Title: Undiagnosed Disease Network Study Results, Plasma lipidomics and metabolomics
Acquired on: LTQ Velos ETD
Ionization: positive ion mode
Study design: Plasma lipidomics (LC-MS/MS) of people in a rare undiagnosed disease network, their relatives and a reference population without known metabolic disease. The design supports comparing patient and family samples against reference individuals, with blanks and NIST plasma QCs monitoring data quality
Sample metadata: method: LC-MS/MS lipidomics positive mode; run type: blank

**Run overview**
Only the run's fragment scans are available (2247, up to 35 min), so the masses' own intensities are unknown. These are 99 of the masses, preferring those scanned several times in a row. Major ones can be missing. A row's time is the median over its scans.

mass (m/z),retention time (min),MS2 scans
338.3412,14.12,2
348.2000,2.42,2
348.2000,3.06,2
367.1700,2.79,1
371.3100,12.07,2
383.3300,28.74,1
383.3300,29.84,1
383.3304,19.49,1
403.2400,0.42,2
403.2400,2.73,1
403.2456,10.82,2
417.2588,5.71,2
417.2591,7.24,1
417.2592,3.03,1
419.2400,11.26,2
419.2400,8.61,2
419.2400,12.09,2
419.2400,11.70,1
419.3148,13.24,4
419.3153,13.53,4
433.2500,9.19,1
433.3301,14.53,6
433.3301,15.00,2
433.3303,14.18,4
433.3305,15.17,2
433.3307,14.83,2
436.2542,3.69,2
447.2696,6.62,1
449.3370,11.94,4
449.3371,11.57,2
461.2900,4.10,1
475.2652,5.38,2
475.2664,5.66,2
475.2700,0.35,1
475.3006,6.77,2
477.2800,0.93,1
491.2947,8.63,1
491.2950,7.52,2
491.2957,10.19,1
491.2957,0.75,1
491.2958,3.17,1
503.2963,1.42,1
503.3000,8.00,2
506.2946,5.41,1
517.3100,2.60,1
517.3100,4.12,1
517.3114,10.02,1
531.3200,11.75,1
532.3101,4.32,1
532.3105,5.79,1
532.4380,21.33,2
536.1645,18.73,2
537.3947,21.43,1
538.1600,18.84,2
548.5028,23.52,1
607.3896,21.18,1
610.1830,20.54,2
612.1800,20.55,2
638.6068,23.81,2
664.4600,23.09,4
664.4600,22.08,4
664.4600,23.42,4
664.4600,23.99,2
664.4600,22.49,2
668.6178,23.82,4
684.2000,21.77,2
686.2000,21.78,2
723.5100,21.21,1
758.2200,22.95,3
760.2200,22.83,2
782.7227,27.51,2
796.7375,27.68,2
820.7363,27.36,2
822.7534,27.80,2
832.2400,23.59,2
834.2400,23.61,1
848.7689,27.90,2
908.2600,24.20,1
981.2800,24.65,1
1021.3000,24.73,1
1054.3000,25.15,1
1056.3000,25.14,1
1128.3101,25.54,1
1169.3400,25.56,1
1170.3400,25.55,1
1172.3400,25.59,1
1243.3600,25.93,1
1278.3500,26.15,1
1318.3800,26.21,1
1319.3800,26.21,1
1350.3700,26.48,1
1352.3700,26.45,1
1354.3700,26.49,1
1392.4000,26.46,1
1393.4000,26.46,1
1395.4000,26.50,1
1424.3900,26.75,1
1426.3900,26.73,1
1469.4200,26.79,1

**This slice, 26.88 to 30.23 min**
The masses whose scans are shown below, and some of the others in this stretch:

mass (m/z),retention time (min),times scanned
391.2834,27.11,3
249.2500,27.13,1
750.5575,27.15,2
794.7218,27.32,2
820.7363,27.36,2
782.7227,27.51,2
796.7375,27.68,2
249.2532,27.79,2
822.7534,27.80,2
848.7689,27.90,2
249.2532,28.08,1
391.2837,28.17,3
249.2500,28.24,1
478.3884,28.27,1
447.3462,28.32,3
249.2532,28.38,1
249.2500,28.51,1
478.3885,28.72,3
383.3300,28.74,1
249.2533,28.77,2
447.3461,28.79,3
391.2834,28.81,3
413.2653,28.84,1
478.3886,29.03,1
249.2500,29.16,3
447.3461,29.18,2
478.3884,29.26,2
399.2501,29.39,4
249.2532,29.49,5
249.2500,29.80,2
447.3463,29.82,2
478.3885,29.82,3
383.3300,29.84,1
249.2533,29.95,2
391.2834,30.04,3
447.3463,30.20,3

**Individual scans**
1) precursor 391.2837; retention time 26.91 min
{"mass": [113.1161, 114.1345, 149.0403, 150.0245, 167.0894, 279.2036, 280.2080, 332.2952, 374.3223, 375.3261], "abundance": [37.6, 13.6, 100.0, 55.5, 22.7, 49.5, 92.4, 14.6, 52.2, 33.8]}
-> Composition C24H39O4+; not identified further. This scan alone may not settle the call. Much of the strong signal is not assigned to this ion.

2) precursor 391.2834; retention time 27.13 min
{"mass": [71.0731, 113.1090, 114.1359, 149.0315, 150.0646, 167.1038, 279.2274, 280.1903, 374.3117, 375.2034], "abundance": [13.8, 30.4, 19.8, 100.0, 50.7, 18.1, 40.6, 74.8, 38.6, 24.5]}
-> Tentative composition C24H39O4+. This scan alone may not settle the call. Much of the strong signal is not assigned to this ion.

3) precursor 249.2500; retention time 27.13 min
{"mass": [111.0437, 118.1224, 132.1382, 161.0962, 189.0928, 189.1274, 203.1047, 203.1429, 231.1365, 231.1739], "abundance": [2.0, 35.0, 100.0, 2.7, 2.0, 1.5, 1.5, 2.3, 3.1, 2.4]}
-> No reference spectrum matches. Formula: undetermined.

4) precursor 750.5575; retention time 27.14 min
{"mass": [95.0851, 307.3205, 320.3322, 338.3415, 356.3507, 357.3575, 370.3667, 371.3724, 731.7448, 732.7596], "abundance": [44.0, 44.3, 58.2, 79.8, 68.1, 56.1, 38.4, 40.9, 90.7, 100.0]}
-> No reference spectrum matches. Formula: undetermined. Low-mass fragments fit 95.0851 C7H11+.

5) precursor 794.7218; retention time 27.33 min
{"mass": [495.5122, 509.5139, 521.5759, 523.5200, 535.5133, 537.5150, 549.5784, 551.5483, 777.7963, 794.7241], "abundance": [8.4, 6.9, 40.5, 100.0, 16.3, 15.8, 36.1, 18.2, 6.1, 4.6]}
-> Tentative composition C49H96NO6+. This scan alone may not settle the call.

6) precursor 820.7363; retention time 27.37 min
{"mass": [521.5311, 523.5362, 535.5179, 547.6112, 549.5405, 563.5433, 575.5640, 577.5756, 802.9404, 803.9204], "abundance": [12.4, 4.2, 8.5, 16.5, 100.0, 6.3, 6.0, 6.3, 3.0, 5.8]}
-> Composition C51H98NO6+; not identified further. This scan alone may not settle the call.

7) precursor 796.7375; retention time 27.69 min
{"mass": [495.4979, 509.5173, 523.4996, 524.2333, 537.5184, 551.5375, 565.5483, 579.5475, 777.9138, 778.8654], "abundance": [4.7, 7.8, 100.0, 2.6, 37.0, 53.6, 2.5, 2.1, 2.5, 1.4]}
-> Tentative composition C49H98NO6+. This scan alone may not settle the call.

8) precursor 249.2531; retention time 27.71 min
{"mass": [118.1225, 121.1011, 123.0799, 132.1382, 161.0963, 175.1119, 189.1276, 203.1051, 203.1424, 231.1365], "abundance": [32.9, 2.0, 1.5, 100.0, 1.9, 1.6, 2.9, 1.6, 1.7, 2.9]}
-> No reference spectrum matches. Formula: undetermined. Low-mass fragments fit 132.1382 C7H18NO+, 118.1225 C6H16NO+.

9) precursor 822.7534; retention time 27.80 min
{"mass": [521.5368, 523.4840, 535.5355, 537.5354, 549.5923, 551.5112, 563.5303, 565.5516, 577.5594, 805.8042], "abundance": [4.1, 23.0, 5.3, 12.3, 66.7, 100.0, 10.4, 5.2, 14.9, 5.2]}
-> Composition C51H100NO6+; not identified further. This scan alone may not settle the call.

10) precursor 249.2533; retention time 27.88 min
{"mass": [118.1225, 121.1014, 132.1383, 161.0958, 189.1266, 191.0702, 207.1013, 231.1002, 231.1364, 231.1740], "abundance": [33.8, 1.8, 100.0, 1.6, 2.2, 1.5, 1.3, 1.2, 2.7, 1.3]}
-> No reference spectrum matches. Formula: undetermined. Low-mass fragments fit 132.1383 C7H18NO+, 118.1225 C6H16NO+.

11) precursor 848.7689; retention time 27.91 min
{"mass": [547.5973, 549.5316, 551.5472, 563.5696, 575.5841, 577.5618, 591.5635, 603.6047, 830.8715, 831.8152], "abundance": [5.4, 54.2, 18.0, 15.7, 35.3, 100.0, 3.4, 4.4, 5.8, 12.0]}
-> Composition C53H102NO6+; not identified further. This scan alone may not settle the call.

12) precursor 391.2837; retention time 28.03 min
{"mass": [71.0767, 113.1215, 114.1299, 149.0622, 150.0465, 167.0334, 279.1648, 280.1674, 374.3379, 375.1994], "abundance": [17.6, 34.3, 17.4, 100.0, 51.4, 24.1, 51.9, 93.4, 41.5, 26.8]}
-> Tentative composition C24H39O4+.

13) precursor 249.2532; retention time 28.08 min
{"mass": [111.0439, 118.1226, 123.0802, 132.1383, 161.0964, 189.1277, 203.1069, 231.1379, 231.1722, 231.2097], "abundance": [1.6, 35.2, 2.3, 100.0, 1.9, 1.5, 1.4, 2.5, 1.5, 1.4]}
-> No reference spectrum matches. Formula: undetermined. Low-mass fragments fit 132.1383 C7H18NO+, 118.1226 C6H16NO+.

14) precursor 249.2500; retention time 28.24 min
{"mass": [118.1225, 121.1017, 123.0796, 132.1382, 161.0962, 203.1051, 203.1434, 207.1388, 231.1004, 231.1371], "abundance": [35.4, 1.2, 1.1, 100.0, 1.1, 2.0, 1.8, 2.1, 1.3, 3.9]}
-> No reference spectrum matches. Formula: undetermined.

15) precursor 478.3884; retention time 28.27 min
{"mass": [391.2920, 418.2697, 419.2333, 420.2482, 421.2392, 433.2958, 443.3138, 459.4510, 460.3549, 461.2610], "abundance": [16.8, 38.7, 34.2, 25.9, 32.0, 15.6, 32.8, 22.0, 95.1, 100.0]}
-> Tentative composition C29H52NO4+. This scan alone may not settle the call.

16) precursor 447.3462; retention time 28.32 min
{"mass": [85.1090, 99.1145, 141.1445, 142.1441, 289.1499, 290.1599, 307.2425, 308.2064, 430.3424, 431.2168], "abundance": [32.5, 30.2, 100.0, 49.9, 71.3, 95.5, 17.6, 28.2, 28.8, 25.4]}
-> Tentative composition C28H47O4+. This scan alone may not settle the call. Much of the strong signal is not assigned to this ion.

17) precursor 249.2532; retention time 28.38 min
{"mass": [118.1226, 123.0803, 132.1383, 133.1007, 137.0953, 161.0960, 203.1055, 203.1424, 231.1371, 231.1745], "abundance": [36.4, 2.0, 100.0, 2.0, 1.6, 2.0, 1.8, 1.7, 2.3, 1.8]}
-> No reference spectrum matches. Formula: undetermined. Low-mass fragments fit 132.1383 C7H18NO+, 118.1226 C6H16NO+.

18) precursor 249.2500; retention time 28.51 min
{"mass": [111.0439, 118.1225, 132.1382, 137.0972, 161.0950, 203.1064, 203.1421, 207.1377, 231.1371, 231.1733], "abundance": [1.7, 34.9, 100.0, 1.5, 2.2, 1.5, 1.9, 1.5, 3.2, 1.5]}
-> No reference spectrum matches. Formula: undetermined.

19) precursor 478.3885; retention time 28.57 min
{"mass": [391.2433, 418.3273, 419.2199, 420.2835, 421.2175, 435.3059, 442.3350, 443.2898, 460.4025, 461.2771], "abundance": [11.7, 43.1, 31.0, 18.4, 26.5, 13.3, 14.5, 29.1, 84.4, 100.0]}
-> Composition C29H52NO4+; not identified further. This scan alone may not settle the call.

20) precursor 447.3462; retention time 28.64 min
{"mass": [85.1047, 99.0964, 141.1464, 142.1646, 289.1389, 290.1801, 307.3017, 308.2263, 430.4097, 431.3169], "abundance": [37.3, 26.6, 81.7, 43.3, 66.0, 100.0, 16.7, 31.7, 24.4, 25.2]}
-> Tentative composition C28H47O4+. Much of the strong signal is not assigned to this ion.

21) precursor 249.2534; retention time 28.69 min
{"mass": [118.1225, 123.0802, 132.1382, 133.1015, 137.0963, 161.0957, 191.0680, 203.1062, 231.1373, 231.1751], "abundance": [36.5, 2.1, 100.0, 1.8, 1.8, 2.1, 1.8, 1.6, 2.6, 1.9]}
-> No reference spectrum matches. Formula: undetermined. Low-mass fragments fit 132.1382 C7H18NO+, 118.1225 C6H16NO+.

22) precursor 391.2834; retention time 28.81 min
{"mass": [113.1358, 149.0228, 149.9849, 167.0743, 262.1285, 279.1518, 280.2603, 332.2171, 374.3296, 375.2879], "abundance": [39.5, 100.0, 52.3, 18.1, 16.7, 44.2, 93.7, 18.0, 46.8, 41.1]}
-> Ion C24H39O4+, likely [M+H]+ of C24H38O4; structure open.

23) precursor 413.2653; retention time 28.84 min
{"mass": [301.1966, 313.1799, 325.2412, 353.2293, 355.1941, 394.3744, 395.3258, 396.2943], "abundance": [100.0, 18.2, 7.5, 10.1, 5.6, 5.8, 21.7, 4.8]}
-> Tentative composition C24H38NaO4+. This scan alone may not settle the call.

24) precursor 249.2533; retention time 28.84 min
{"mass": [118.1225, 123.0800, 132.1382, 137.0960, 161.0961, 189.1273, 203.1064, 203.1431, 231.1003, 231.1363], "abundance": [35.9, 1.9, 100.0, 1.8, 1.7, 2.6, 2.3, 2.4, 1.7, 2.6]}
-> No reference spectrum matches. Formula: undetermined. Low-mass fragments fit 132.1382 C7H18NO+, 118.1225 C6H16NO+.

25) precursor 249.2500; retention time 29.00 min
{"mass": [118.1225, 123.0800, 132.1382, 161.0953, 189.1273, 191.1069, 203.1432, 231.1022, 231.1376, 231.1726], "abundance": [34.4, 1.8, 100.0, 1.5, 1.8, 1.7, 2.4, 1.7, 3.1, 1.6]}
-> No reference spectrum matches. Formula: undetermined.

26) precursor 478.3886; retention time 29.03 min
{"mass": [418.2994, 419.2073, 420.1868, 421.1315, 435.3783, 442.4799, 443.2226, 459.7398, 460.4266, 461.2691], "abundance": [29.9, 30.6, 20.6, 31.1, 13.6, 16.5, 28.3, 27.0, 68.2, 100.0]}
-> Tentative composition C29H52NO4+. This scan alone may not settle the call.

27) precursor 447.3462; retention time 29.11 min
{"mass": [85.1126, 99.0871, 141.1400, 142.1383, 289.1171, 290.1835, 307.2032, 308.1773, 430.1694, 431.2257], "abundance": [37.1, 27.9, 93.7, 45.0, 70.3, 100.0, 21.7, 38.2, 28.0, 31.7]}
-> Tentative composition C28H47O4+. This scan alone may not settle the call. Much of the strong signal is not assigned to this ion.

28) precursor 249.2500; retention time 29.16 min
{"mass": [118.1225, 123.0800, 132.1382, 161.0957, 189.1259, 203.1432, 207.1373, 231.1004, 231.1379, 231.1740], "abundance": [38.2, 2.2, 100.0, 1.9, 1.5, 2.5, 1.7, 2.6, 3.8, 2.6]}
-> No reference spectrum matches. Formula: undetermined.

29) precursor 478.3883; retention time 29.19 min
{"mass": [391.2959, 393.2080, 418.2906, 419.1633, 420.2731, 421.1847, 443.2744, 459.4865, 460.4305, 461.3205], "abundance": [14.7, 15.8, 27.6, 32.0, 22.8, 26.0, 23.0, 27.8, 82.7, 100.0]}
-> Tentative composition C29H52NO4+. This scan alone may not settle the call.

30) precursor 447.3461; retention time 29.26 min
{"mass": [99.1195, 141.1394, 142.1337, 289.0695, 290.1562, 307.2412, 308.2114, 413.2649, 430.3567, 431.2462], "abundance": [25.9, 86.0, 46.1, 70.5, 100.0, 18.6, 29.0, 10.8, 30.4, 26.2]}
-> Composition C28H47O4+; not identified further. This scan alone may not settle the call. Much of the strong signal is not assigned to this ion.

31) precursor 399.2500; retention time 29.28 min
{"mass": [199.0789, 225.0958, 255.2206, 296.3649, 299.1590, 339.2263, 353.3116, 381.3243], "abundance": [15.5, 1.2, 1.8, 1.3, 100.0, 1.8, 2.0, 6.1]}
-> Composition C18H40O7P+; not identified further. This scan alone may not settle the call.

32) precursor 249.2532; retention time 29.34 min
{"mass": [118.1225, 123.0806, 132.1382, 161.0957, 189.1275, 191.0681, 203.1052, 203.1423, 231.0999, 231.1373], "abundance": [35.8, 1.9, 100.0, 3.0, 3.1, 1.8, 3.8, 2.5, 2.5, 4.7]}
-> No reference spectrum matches. Formula: undetermined. Low-mass fragments fit 132.1382 C7H18NO+, 118.1225 C6H16NO+.

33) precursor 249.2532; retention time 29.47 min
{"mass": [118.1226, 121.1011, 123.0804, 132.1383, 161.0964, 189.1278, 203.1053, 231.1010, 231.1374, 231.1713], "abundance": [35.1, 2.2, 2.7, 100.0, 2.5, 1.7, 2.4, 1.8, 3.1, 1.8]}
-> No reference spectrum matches. Formula: undetermined. Low-mass fragments fit 132.1383 C7H18NO+, 118.1226 C6H16NO+.

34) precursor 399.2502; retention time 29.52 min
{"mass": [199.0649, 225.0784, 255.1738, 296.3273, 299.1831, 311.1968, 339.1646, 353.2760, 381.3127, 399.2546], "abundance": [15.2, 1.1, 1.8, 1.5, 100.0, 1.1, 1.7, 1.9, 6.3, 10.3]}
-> Composition C18H40O7P+; not identified further. This scan alone may not settle the call.

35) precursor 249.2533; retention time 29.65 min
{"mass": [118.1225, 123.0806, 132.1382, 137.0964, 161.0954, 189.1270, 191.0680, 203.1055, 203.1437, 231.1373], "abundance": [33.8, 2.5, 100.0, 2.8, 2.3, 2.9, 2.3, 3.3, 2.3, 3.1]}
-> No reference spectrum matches. Formula: undetermined. Low-mass fragments fit 132.1382 C7H18NO+, 118.1225 C6H16NO+.

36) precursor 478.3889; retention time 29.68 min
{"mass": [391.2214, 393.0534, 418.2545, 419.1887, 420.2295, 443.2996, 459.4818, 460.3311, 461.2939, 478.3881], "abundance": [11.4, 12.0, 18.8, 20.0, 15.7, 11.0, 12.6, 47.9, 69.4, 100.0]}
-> Tentative composition C29H52NO4+. This scan alone may not settle the call.

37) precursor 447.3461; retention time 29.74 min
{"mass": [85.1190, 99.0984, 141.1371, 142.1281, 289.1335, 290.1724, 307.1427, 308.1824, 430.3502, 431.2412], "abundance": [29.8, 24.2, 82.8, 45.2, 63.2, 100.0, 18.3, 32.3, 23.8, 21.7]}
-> Tentative composition C28H47O4+. This scan alone may not settle the call. Much of the strong signal is not assigned to this ion.

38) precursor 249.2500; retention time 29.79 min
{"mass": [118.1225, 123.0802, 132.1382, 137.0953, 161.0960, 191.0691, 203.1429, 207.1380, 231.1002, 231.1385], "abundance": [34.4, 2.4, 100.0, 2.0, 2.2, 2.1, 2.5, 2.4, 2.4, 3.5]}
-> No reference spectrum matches. Formula: undetermined.

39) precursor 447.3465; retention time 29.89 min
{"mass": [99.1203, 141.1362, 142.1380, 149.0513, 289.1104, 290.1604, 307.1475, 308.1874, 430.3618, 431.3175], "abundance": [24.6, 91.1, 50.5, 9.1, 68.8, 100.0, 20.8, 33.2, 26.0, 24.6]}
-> Tentative composition C28H47O4+. This scan alone may not settle the call. Much of the strong signal is not assigned to this ion.

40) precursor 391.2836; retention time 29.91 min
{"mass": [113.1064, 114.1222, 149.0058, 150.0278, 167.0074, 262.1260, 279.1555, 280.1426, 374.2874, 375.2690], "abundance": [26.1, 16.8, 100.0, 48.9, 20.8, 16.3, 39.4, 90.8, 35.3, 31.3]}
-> Tentative composition C24H39O4+. This scan alone may not settle the call. Much of the strong signal is not assigned to this ion.

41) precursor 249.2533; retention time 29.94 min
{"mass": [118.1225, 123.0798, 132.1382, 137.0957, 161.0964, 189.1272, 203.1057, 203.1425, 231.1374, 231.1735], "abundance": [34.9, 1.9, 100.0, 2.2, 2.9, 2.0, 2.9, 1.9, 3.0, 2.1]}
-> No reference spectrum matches. Formula: undetermined. Low-mass fragments fit 132.1382 C7H18NO+, 118.1225 C6H16NO+.

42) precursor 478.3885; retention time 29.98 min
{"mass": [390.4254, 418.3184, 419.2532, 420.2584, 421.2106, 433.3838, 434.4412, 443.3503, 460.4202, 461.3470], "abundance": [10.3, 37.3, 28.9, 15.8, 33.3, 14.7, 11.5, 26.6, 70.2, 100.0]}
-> Tentative composition C29H52NO4+.

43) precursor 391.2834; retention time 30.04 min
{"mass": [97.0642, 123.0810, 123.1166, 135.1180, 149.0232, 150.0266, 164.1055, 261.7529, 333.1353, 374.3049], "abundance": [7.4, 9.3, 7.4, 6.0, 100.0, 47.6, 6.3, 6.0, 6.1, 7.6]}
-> Tentatively Dioctyl Phthalate, CCCCCCCCOC(=O)c1ccccc1C(=O)OCCCCCCCC or a related isomer (C24H38O4, [M+H]+). Estimated probability 0.60.
Peak formulas, by exact mass:
  97.0642 C6H9O+
  123.0810 C8H11O+
  123.1166 C9H15+
  149.0232 C8H5O3+

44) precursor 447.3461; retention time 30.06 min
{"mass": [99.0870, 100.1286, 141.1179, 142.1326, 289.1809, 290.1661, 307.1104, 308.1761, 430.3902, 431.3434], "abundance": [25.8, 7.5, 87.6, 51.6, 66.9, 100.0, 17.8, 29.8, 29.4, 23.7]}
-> Tentative composition C28H47O4+. Much of the strong signal is not assigned to this ion.

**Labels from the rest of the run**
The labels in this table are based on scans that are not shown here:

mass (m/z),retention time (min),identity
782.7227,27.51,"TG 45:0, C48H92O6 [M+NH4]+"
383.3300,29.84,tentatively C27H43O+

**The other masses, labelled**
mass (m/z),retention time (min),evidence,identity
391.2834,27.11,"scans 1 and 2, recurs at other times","probably C24H39O4+ (the spectrum may be mixed) (perhaps background, or a peak's tail)"
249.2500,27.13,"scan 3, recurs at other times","not assigned (perhaps background, or a peak's tail)"
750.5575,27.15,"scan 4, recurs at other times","not assigned (perhaps background, or a peak's tail)"
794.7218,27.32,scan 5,tentatively C49H96NO6+
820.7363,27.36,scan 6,probably C51H98NO6+
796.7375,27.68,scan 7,tentatively C49H98NO6+
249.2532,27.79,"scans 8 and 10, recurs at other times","not assigned (perhaps background, or a peak's tail)"
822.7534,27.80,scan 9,probably C51H100NO6+
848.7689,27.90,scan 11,probably C53H102NO6+
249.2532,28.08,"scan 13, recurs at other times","not assigned (perhaps background, or a peak's tail)"
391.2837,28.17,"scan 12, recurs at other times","tentatively C24H39O4+ (perhaps background, or a peak's tail)"
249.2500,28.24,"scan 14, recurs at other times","not assigned (perhaps background, or a peak's tail)"
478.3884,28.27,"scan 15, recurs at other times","tentatively C29H52NO4+ (perhaps background, or a peak's tail)"
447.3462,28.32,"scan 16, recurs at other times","tentatively C28H47O4+ (the spectrum may be mixed) (perhaps background, or a peak's tail)"
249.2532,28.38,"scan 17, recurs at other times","not assigned (perhaps background, or a peak's tail)"
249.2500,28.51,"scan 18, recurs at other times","not assigned (perhaps background, or a peak's tail)"
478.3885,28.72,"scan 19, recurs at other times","probably C29H52NO4+ (perhaps background, or a peak's tail)"
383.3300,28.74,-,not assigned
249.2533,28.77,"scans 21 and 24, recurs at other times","not assigned (perhaps background, or a peak's tail)"
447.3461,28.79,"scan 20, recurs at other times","tentatively C28H47O4+ (the spectrum may be mixed) (perhaps background, or a peak's tail)"
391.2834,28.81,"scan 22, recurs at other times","probably C24H38O4 [M+H]+ (perhaps background, or a peak's tail)"
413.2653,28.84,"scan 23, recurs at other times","tentatively C24H38NaO4+ (perhaps background, or a peak's tail)"
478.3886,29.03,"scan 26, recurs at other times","tentatively C29H52NO4+ (perhaps background, or a peak's tail)"
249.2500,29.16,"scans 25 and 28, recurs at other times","not assigned (perhaps background, or a peak's tail)"
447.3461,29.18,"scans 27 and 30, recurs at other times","tentatively C28H47O4+ (the spectrum may be mixed) (perhaps background, or a peak's tail)"
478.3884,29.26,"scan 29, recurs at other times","tentatively C29H52NO4+ (perhaps background, or a peak's tail)"
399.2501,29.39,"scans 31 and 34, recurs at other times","probably C18H40O7P+ (perhaps background, or a peak's tail)"
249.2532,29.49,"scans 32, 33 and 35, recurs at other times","not assigned (perhaps background, or a peak's tail)"
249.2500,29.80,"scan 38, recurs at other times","not assigned (perhaps background, or a peak's tail)"
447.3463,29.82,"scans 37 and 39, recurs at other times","tentatively C28H47O4+ (the spectrum may be mixed) (perhaps background, or a peak's tail)"
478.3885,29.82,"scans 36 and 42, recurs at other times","tentatively C29H52NO4+ (perhaps background, or a peak's tail)"
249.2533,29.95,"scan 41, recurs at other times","not assigned (perhaps background, or a peak's tail)"
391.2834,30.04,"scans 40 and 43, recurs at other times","tentatively Dioctyl Phthalate or an isomer, C24H38O4 [M+H]+, usually a lab contaminant (perhaps background, or a peak's tail)"
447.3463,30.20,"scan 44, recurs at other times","tentatively C28H47O4+ (the spectrum may be mixed) (perhaps background, or a peak's tail)"